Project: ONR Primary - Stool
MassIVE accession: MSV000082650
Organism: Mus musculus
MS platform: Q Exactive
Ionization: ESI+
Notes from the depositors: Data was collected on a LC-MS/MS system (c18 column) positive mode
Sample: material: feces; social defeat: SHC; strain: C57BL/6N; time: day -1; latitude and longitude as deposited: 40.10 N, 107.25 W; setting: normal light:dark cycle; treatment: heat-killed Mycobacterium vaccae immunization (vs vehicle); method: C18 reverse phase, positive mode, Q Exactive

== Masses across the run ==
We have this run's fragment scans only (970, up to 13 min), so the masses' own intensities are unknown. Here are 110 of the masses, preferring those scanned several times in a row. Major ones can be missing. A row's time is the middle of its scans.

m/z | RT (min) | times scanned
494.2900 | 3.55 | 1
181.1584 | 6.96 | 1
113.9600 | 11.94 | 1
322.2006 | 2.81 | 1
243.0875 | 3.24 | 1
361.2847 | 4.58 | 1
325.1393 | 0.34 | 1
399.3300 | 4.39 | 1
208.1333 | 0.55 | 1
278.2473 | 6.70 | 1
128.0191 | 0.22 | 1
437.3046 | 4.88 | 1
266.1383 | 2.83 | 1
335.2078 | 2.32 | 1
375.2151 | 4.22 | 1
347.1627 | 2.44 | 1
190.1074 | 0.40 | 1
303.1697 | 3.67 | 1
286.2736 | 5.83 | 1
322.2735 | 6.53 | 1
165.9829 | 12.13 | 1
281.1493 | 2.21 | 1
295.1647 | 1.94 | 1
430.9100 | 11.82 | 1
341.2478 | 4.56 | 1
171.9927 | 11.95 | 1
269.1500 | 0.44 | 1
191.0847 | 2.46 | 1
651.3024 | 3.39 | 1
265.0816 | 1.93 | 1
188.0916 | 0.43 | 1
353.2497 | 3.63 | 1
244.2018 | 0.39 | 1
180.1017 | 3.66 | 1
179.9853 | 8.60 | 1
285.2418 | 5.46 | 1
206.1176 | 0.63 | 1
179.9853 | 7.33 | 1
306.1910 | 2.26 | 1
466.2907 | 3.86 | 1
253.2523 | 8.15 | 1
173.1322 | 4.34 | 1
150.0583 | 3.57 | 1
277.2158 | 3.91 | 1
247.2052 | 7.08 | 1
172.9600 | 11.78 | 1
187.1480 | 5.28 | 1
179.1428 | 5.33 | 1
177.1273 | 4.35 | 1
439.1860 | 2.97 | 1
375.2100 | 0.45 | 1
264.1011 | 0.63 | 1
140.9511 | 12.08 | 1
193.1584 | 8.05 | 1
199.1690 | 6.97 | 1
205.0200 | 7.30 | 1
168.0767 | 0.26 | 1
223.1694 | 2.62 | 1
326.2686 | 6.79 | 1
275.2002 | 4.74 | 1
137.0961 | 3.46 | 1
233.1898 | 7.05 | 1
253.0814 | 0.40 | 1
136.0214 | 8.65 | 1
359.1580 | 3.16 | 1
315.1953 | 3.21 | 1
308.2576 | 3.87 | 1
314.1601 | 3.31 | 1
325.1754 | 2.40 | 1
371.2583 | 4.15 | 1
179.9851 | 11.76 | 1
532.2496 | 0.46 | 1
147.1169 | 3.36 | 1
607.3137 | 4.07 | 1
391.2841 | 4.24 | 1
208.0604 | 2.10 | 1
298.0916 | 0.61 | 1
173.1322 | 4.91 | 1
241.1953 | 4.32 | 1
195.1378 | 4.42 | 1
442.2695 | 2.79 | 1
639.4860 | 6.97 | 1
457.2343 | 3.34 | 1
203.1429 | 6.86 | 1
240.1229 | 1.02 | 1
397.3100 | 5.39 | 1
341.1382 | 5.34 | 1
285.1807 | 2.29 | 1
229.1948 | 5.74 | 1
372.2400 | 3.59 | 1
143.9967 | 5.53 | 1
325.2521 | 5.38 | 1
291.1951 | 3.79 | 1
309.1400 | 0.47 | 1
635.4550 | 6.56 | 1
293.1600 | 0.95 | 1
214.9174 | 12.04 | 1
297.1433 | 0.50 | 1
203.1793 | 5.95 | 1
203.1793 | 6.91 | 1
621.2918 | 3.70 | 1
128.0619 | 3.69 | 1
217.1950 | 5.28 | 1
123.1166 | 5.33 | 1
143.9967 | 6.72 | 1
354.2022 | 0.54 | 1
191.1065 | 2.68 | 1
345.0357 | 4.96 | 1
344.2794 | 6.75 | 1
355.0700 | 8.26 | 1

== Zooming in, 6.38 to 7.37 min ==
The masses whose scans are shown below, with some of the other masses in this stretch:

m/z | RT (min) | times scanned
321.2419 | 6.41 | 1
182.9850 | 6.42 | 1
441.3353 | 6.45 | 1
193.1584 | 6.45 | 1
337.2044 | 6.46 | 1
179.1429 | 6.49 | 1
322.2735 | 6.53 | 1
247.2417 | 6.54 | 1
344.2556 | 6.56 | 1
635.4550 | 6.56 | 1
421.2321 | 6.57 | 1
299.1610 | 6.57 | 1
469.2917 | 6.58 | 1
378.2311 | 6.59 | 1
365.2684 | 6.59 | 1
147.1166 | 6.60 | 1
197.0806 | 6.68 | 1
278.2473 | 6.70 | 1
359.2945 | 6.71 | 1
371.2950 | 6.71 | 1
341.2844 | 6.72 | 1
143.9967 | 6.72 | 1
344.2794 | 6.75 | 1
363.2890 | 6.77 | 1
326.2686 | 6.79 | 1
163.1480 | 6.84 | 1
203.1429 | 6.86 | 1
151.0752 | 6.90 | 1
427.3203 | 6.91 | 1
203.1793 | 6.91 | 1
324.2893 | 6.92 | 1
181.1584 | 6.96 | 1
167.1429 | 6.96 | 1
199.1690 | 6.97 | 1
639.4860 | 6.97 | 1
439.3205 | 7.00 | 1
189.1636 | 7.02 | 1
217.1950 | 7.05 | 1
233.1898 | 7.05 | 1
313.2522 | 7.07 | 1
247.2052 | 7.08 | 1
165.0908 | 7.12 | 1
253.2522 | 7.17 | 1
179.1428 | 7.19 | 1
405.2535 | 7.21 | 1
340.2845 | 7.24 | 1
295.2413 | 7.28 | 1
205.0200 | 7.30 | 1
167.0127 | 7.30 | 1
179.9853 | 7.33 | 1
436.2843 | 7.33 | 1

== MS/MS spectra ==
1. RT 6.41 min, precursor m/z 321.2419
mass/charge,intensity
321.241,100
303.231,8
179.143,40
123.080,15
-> Composition C20H33O3+; not identified further.
Assigned peaks: 123.080 C8H11O+; 179.143 C12H19O+; 303.231 C20H31O2+ loss of H2O; 321.241 precursor

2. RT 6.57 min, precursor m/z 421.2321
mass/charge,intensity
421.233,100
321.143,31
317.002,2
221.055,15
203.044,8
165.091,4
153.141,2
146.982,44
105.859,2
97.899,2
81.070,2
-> Ion C18H39NaO7P+, likely [M+Na]+ of C18H39O7P; structure open. Likely class: Organic phosphoric acids and derivatives.
Assigned peaks: 81.070 C6H9+; 146.982 C2H5NaO4P+; 165.091 C10H13O2+; 203.044 C6H13NaO4P+; 221.055 C6H15NaO5P+; 321.143 C12H27NaO6P+; 421.233 precursor
Chance of each structure for C18H39O7P [M+Na]+: 0.17 Tri(butoxyethyl)phosphate, CCCCOCCOP(=O)(OCCOCCCC)OCCOCCCC; 0.83 something else

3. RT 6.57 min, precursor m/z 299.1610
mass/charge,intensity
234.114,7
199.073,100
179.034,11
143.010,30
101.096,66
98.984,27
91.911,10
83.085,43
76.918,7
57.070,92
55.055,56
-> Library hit: Bis(2-butoxyethyl) hydrogen phosphate; C12H27O6P; [M+H]+; CCCCOCCOP(=O)(O)OCCOCCCC.
Assigned peaks: 55.055 C4H7+; 57.070 C4H9+ from *CCCC; 83.085 C6H11+; 98.984 H4O4P+; 101.096 C6H13O+ from *CCOCCCC; 143.010 C2H8O5P+; 199.073 C6H16O5P+ from *OP(=O)(O)OCCOCCCC

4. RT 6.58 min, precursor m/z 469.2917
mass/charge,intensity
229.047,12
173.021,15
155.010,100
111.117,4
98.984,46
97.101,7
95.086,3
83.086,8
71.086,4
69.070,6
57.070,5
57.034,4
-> [M+H]+ of LPG O-16:1, C22H45O8P.
Assigned peaks: 57.034 C3H5O+; 57.070 C4H9+; 69.070 C5H9+; 83.086 C6H11+; 97.101 C7H13+; 98.984 H4O4P+; 155.010 C3H8O5P+; 173.021 C3H10O6P+; 229.047 C6H14O7P+

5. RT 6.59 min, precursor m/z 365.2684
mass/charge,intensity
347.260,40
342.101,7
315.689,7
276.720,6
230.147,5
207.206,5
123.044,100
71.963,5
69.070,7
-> Composition C22H37O4+; not identified further. This scan alone may not settle the call.
Assigned peaks: 69.070 C5H9+; 123.044 C7H7O2+

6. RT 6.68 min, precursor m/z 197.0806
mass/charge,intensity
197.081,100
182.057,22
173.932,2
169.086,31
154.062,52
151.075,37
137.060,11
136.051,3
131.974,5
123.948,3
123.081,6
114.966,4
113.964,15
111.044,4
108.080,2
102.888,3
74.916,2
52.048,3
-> Ion C10H13O4+, likely [M+H]+ of C10H12O4; structure open.
Assigned peaks: 111.044 C6H7O2+ loss of C4H6O2; 123.081 C8H11O+ loss of C2H2O3; 137.060 C8H9O2+ loss of C2H4O2; 151.075 C9H11O2+ loss of CH2O2; 154.062 C8H10O3+•; 169.086 C9H13O3+ loss of CO; 182.057 C9H10O4+•; 197.081 precursor
Chance of each structure for C10H12O4 [M+H]+: 0.07 2,6-dimethoxy-3,5-dimethylcyclohexa-2,5-diene-1,4-dione, COC1=C(C)C(=O)C(C)=C(OC)C1=O; 0.05 Aurantiogliocladin, COC1=C(OC)C(=O)C(C)=C(C)C1=O; 0.04 4,5-dimethoxy-3,6-dimethylcyclohexa-3,5-diene-1,2-dione, COC1=C(C)C(=O)C(=O)C(C)=C1OC; 0.84 something else

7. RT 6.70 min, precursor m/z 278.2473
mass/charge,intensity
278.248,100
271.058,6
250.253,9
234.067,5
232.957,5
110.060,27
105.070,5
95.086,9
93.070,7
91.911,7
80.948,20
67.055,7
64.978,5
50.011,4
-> Composition C18H32NO+; not identified further.
Assigned peaks: 67.055 C5H7+; 93.070 C7H9+; 95.086 C7H11+; 105.070 C8H9+; 110.060 C6H8NO+; 250.253 C17H32N+ loss of CO; 278.248 precursor

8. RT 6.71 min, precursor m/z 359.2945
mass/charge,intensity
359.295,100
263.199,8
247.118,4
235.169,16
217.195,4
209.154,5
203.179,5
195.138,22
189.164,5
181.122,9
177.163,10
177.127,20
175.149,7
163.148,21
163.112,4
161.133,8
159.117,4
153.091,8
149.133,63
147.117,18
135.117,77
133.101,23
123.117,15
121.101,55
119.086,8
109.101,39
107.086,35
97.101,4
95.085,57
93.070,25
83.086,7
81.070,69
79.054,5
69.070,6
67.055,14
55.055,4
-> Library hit: Lithocholic acid; C24H40O3; [M+H-H2O]+; C12CCC3C(CCC4(C)C(C(C)CCC(=O)O)CCC34)C1(C)CCC(O)C2. Class: Steroids and steroid derivatives.
Assigned peaks: 55.055 C4H7+; 67.055 C5H7+; 69.070 C5H9+; 79.054 C6H7+; 81.070 C6H9+; 83.086 C6H11+; 93.070 C7H9+; 95.085 C7H11+; 97.101 C7H13+; 107.086 C8H11+; 109.101 C8H13+; 119.086 C9H11+; 121.101 C9H13+; 123.117 C9H15+; 133.101 C10H13+; 135.117 C10H15+; 147.117 C11H15+; 149.133 C11H17+; 153.091 C9H13O2+; 159.117 C12H15+; 161.133 C12H17+; 163.112 C11H15O+; 163.148 C12H19+; 175.149 C13H19+; 177.127 C12H17O+; 177.163 C13H21+; 181.122 C11H17O2+; 189.164 C14H21+; 195.138 C12H19O2+; 203.179 C15H23+; 209.154 C13H21O2+; 217.195 C16H25+; 235.169 C15H23O2+; 359.295 precursor

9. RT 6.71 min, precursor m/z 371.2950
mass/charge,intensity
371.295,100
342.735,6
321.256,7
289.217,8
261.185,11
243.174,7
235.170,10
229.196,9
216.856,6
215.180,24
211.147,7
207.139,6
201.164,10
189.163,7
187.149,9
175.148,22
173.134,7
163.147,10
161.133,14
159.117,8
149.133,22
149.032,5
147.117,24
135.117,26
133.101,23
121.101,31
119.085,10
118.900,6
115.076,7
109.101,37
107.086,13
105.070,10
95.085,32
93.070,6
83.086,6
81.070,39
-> Composition C25H39O2+; not identified further. Likely class: Steroids and steroid derivatives.
Assigned peaks: 81.070 C6H9+; 83.086 C6H11+; 93.070 C7H9+; 95.085 C7H11+; 105.070 C8H9+; 107.086 C8H11+; 109.101 C8H13+; 115.076 C6H11O2+; 119.085 C9H11+; 121.101 C9H13+; 133.101 C10H13+; 135.117 C10H15+; 147.117 C11H15+; 149.133 C11H17+; 159.117 C12H15+; 161.133 C12H17+; 163.147 C12H19+; 175.148 C13H19+; 187.149 C14H19+; 189.163 C14H21+; 201.164 C15H21+; 207.139 C13H19O2+; 211.147 C16H19+; 215.180 C16H23+; 229.196 C17H25+; 235.170 C15H23O2+; 243.174 C17H23O+; 261.185 C17H25O2+; 289.217 C19H29O2+ loss of C6H10; 371.295 precursor

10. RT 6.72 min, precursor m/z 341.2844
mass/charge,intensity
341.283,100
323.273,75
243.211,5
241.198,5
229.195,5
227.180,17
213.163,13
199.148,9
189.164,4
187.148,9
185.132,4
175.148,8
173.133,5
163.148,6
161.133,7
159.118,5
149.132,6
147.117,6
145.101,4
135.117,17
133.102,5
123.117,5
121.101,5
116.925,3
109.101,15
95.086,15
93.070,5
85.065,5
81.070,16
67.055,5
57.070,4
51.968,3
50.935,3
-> Composition C24H37O+; not identified further. Likely class: Steroids and steroid derivatives.
Assigned peaks: 57.070 C4H9+; 67.055 C5H7+; 81.070 C6H9+; 85.065 C5H9O+; 93.070 C7H9+; 95.086 C7H11+; 109.101 C8H13+; 121.101 C9H13+; 123.117 C9H15+; 133.102 C10H13+; 135.117 C10H15+; 145.101 C11H13+; 147.117 C11H15+; 149.132 C11H17+; 159.118 C12H15+; 161.133 C12H17+; 163.148 C12H19+; 173.133 C13H17+; 175.148 C13H19+; 185.132 C14H17+; 187.148 C14H19+; 189.164 C14H21+; 199.148 C15H19+; 227.180 C17H23+; 229.195 C17H25+; 243.211 C18H27+ loss of C6H10O; 323.273 C24H35+ loss of H2O; 341.283 precursor
Chance of each structure: 0.04 CC(CCC=O)C1CCC2C3CCC4CC(O)CCC4(C)C3=CCC12C as [M+H-H2O]+; 0.03 CC(=O)CCCC1CCC2C3CC=C4CC(O)CCC4(C)C3CCC12C as [M+H-H2O]+; 0.03 Lithocholic acid, CC(CCC(=O)O)C1CCC2C3CCC4CC(O)CCC4(C)C3CCC12C as [M+H-2H2O]+; 0.90 something else

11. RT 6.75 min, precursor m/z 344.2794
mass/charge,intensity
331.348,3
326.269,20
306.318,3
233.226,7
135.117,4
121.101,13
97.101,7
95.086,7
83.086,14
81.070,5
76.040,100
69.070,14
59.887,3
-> Composition C19H38NO4+; not identified further. Likely class: Carboxylic acids and derivatives.
Assigned peaks: 69.070 C5H9+; 76.040 C2H6NO2+; 81.070 C6H9+; 83.086 C6H11+; 95.086 C7H11+; 97.101 C7H13+; 121.101 C9H13+; 233.226 C17H29+; 326.269 C19H36NO3+ loss of H2O

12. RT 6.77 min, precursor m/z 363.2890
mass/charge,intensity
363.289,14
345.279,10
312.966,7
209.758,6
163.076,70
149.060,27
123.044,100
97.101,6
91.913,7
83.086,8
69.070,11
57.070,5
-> Composition C23H39O3+; not identified further.
Assigned peaks: 57.070 C4H9+; 69.070 C5H9+; 83.086 C6H11+; 97.101 C7H13+; 123.044 C7H7O2+; 149.060 C9H9O2+; 163.076 C10H11O2+; 345.279 C23H37O2+ loss of H2O; 363.289 precursor

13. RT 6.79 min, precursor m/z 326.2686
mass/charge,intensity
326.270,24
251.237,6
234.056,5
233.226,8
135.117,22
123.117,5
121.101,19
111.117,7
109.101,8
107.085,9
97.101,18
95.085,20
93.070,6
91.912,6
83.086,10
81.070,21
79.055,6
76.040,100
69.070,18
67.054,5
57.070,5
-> Composition C19H36NO3+; not identified further. Likely class: Carboxylic acids and derivatives.
Assigned peaks: 57.070 C4H9+; 67.054 C5H7+; 69.070 C5H9+; 76.040 C2H6NO2+; 79.055 C6H7+; 81.070 C6H9+; 83.086 C6H11+; 93.070 C7H9+; 95.085 C7H11+; 97.101 C7H13+; 107.085 C8H11+; 109.101 C8H13+; 111.117 C8H15+; 121.101 C9H13+; 123.117 C9H15+; 135.117 C10H15+; 233.226 C17H29+ loss of C2H7NO3; 251.237 C17H31O+ loss of C2H5NO2; 326.270 precursor

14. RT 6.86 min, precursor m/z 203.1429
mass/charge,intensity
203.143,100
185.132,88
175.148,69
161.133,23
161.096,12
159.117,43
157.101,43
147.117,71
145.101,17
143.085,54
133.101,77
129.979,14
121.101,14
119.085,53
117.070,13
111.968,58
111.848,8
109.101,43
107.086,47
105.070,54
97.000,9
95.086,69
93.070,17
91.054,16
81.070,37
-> Composition C14H19O+; not identified further.
Assigned peaks: 81.070 C6H9+; 91.054 C7H7+; 93.070 C7H9+; 95.086 C7H11+; 105.070 C8H9+ loss of C6H10O; 107.086 C8H11+ loss of C6H8O; 109.101 C8H13+ loss of C6H6O; 117.070 C9H9+ loss of C5H10O; 119.085 C9H11+ loss of C5H8O; 121.101 C9H13+ loss of C5H6O; 133.101 C10H13+ loss of C4H6O; 143.085 C11H11+ loss of C3H8O; 145.101 C11H13+ loss of C3H6O; 147.117 C11H15+ loss of C3H4O; 157.101 C12H13+ loss of C2H6O; 159.117 C12H15+ loss of C2H4O; 161.096 C11H13O+ loss of C3H6; 161.133 C12H17+ loss of C2H2O; 175.148 C13H19+ loss of CO; 185.132 C14H17+ loss of H2O; 203.143 precursor

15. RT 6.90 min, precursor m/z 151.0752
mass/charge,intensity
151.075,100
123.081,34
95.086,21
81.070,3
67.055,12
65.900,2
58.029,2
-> Composition C9H11O2+; not identified further. May be an in-source fragment.
Assigned peaks: 67.055 C5H7+ loss of C4H4O2; 81.070 C6H9+ loss of C3H2O2; 95.086 C7H11+ loss of C2O2; 123.081 C8H11O+ loss of CO; 151.075 precursor

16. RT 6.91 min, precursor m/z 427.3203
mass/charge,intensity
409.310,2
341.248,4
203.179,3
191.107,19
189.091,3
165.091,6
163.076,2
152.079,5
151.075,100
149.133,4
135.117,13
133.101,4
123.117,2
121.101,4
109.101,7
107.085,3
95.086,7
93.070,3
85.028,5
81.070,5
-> Composition C28H43O3+; not identified further. Likely class: Prenol lipids.
Assigned peaks: 81.070 C6H9+; 85.028 C4H5O2+; 95.086 C7H11+; 109.101 C8H13+; 135.117 C10H15+; 151.075 C9H11O2+; 165.091 C10H13O2+; 191.107 C12H15O2+; 341.248 C23H33O2+ loss of C5H10O

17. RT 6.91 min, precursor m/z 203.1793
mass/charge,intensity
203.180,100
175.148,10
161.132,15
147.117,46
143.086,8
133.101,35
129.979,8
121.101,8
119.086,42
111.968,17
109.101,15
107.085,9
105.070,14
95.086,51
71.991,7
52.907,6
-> Composition C15H23+; not identified further.
Assigned peaks: 95.086 C7H11+; 105.070 C8H9+ loss of C7H14; 107.085 C8H11+ loss of C7H12; 109.101 C8H13+ loss of C7H10; 119.086 C9H11+ loss of C6H12; 121.101 C9H13+ loss of C6H10; 133.101 C10H13+ loss of C5H10; 147.117 C11H15+ loss of C4H8; 161.132 C12H17+ loss of C3H6; 175.148 C13H19+ loss of C2H4; 203.180 precursor

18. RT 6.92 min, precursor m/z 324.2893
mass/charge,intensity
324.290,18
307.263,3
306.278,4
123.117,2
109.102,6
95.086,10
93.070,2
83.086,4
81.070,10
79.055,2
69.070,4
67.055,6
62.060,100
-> [M+H]+ of NAE 18:2, C20H37NO2.
Assigned peaks: 62.060 C2H8NO+; 67.055 C5H7+; 81.070 C6H9+; 95.086 C7H11+; 109.102 C8H13+; 324.290 precursor

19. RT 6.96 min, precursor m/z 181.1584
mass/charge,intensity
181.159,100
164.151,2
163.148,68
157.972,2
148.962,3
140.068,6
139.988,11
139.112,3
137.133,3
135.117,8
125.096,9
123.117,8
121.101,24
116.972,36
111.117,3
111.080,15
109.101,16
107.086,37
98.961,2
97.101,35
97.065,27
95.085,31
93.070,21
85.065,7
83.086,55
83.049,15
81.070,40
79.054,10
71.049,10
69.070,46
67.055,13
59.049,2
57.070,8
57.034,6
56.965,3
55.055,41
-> Composition C12H21O+; not identified further.
Assigned peaks: 55.055 C4H7+; 57.034 C3H5O+; 57.070 C4H9+; 67.055 C5H7+; 69.070 C5H9+; 71.049 C4H7O+; 79.054 C6H7+; 81.070 C6H9+; 83.049 C5H7O+ loss of C7H14; 83.086 C6H11+ loss of C6H10O; 85.065 C5H9O+ loss of C7H12; 93.070 C7H9+ loss of C5H12O; 95.085 C7H11+ loss of C5H10O; 97.065 C6H9O+ loss of C6H12; 97.101 C7H13+ loss of C5H8O; 107.086 C8H11+ loss of C4H10O; 109.101 C8H13+ loss of C4H8O; 111.080 C7H11O+ loss of C5H10; 121.101 C9H13+ loss of C3H8O; 123.117 C9H15+ loss of C3H6O; 125.096 C8H13O+ loss of C4H8; 135.117 C10H15+ loss of C2H6O; 137.133 C10H17+ loss of C2H4O; 163.148 C12H19+ loss of H2O; 181.159 precursor

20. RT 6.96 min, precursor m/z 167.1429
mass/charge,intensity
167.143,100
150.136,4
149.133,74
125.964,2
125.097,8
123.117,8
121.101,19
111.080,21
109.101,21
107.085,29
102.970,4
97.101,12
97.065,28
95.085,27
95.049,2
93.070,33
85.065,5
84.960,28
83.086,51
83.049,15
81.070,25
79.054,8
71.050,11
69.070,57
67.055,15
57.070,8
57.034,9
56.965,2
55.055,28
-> Composition C11H19O+; not identified further.
Assigned peaks: 55.055 C4H7+; 57.034 C3H5O+; 57.070 C4H9+; 67.055 C5H7+; 69.070 C5H9+ loss of C6H10O; 71.050 C4H7O+ loss of C7H12; 79.054 C6H7+ loss of C5H12O; 81.070 C6H9+ loss of C5H10O; 83.049 C5H7O+ loss of C6H12; 83.086 C6H11+ loss of C5H8O; 85.065 C5H9O+ loss of C6H10; 93.070 C7H9+ loss of C4H10O; 95.085 C7H11+ loss of C4H8O; 97.065 C6H9O+ loss of C5H10; 97.101 C7H13+ loss of C4H6O; 107.085 C8H11+ loss of C3H8O; 109.101 C8H13+ loss of C3H6O; 111.080 C7H11O+ loss of C4H8; 121.101 C9H13+ loss of C2H6O; 123.117 C9H15+ loss of C2H4O; 125.097 C8H13O+ loss of C3H6; 149.133 C11H17+ loss of H2O; 167.143 precursor

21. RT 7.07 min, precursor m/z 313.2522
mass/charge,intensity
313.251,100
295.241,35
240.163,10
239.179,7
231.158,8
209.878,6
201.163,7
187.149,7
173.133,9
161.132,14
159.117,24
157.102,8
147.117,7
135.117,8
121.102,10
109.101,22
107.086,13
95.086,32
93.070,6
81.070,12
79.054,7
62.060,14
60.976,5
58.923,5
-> Composition C22H33O+; not identified further. Likely class: Steroids and steroid derivatives.
Assigned peaks: 79.054 C6H7+; 81.070 C6H9+; 93.070 C7H9+; 95.086 C7H11+; 107.086 C8H11+; 109.101 C8H13+; 121.102 C9H13+; 135.117 C10H15+; 147.117 C11H15+; 157.102 C12H13+; 159.117 C12H15+; 161.132 C12H17+; 173.133 C13H17+; 187.149 C14H19+; 201.163 C15H21+; 239.179 C18H23+ loss of C4H10O; 295.241 C22H31+ loss of H2O; 313.251 precursor
Chance of each structure: 0.12 CC(C=O)C1CCC2C3=CC=C4CCCCC4(C)C3CCC21C as [M+H]+; 0.11 CC(=O)C1C(C)CC2C3CCC4CC(O)CCC4(C)C3=CCC21C as [M+H-H2O]+; 0.03 CC(=O)C1C(C)CC2C3CCC4CC=CCC4(C)C3=CCC21C as [M+H]+; 0.03 CC(C=O)C1CCC2C3CC=C4CC(O)CCC4(C)C3CCC12C as [M+H-H2O]+; 0.71 something else

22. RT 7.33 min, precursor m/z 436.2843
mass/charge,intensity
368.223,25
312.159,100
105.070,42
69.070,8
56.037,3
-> Ion C28H38NO3+, likely [M+H]+ of C28H37NO3; structure open.
Assigned peaks: 69.070 C5H9+; 105.070 C8H9+; 312.159 C19H22NO3+; 368.223 C23H30NO3+ loss of C5H8

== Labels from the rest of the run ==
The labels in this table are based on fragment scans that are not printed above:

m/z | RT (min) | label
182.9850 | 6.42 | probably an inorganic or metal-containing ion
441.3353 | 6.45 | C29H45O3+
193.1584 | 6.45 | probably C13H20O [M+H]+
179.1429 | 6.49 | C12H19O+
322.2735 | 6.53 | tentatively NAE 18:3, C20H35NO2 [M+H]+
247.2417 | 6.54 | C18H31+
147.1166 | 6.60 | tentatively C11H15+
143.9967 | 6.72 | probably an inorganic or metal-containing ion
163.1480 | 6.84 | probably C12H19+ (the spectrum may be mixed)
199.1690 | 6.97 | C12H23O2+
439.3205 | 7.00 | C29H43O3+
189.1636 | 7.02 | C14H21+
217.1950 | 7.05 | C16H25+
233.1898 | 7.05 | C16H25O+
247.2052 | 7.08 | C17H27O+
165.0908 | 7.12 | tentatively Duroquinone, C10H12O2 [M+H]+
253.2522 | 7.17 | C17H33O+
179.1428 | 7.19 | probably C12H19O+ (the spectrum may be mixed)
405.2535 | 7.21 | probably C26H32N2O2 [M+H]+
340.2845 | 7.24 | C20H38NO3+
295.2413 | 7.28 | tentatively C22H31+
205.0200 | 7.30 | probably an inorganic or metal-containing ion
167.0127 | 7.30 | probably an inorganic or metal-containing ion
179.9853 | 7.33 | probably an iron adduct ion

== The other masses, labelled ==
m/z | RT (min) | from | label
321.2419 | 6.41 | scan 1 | C20H33O3+
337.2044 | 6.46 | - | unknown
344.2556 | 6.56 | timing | probably [M+Na]+ of the molecule that gives 322.2735 (tentatively NAE 18:3)
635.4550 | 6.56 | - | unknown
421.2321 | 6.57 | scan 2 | probably C18H39O7P [M+Na]+
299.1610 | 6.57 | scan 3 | putatively Bis(2-butoxyethyl) hydrogen phosphate, C12H27O6P [M+H]+, usually a lab contaminant
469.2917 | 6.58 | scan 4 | LPG O-16:1, C22H45O8P [M+H]+
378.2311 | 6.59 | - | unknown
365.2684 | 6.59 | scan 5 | probably C22H37O4+
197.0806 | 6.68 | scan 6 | probably C10H12O4 [M+H]+
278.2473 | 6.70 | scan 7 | C18H32NO+
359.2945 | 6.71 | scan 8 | putatively Lithocholic acid, C24H40O3 [M+H-H2O]+
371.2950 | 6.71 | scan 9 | C25H39O2+
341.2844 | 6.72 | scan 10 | C24H37O+
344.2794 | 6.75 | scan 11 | C19H38NO4+
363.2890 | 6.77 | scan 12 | C23H39O3+
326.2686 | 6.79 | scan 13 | C19H36NO3+
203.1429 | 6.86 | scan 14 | C14H19O+
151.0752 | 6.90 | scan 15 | C9H11O2+
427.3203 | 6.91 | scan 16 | C28H43O3+
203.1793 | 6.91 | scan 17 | C15H23+
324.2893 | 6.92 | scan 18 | NAE 18:2, C20H37NO2 [M+H]+
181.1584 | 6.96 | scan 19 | C12H21O+
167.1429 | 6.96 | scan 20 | C11H19O+
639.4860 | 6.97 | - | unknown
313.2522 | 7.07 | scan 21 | C22H33O+
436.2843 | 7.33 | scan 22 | probably C28H37NO3 [M+H]+

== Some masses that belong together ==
- At 6.53 min, 2 masses probably come from one molecule, tentatively NAE 18:3 (C20H35NO2): 322.2735 [M+H]+ and 344.2556 [M+Na]+.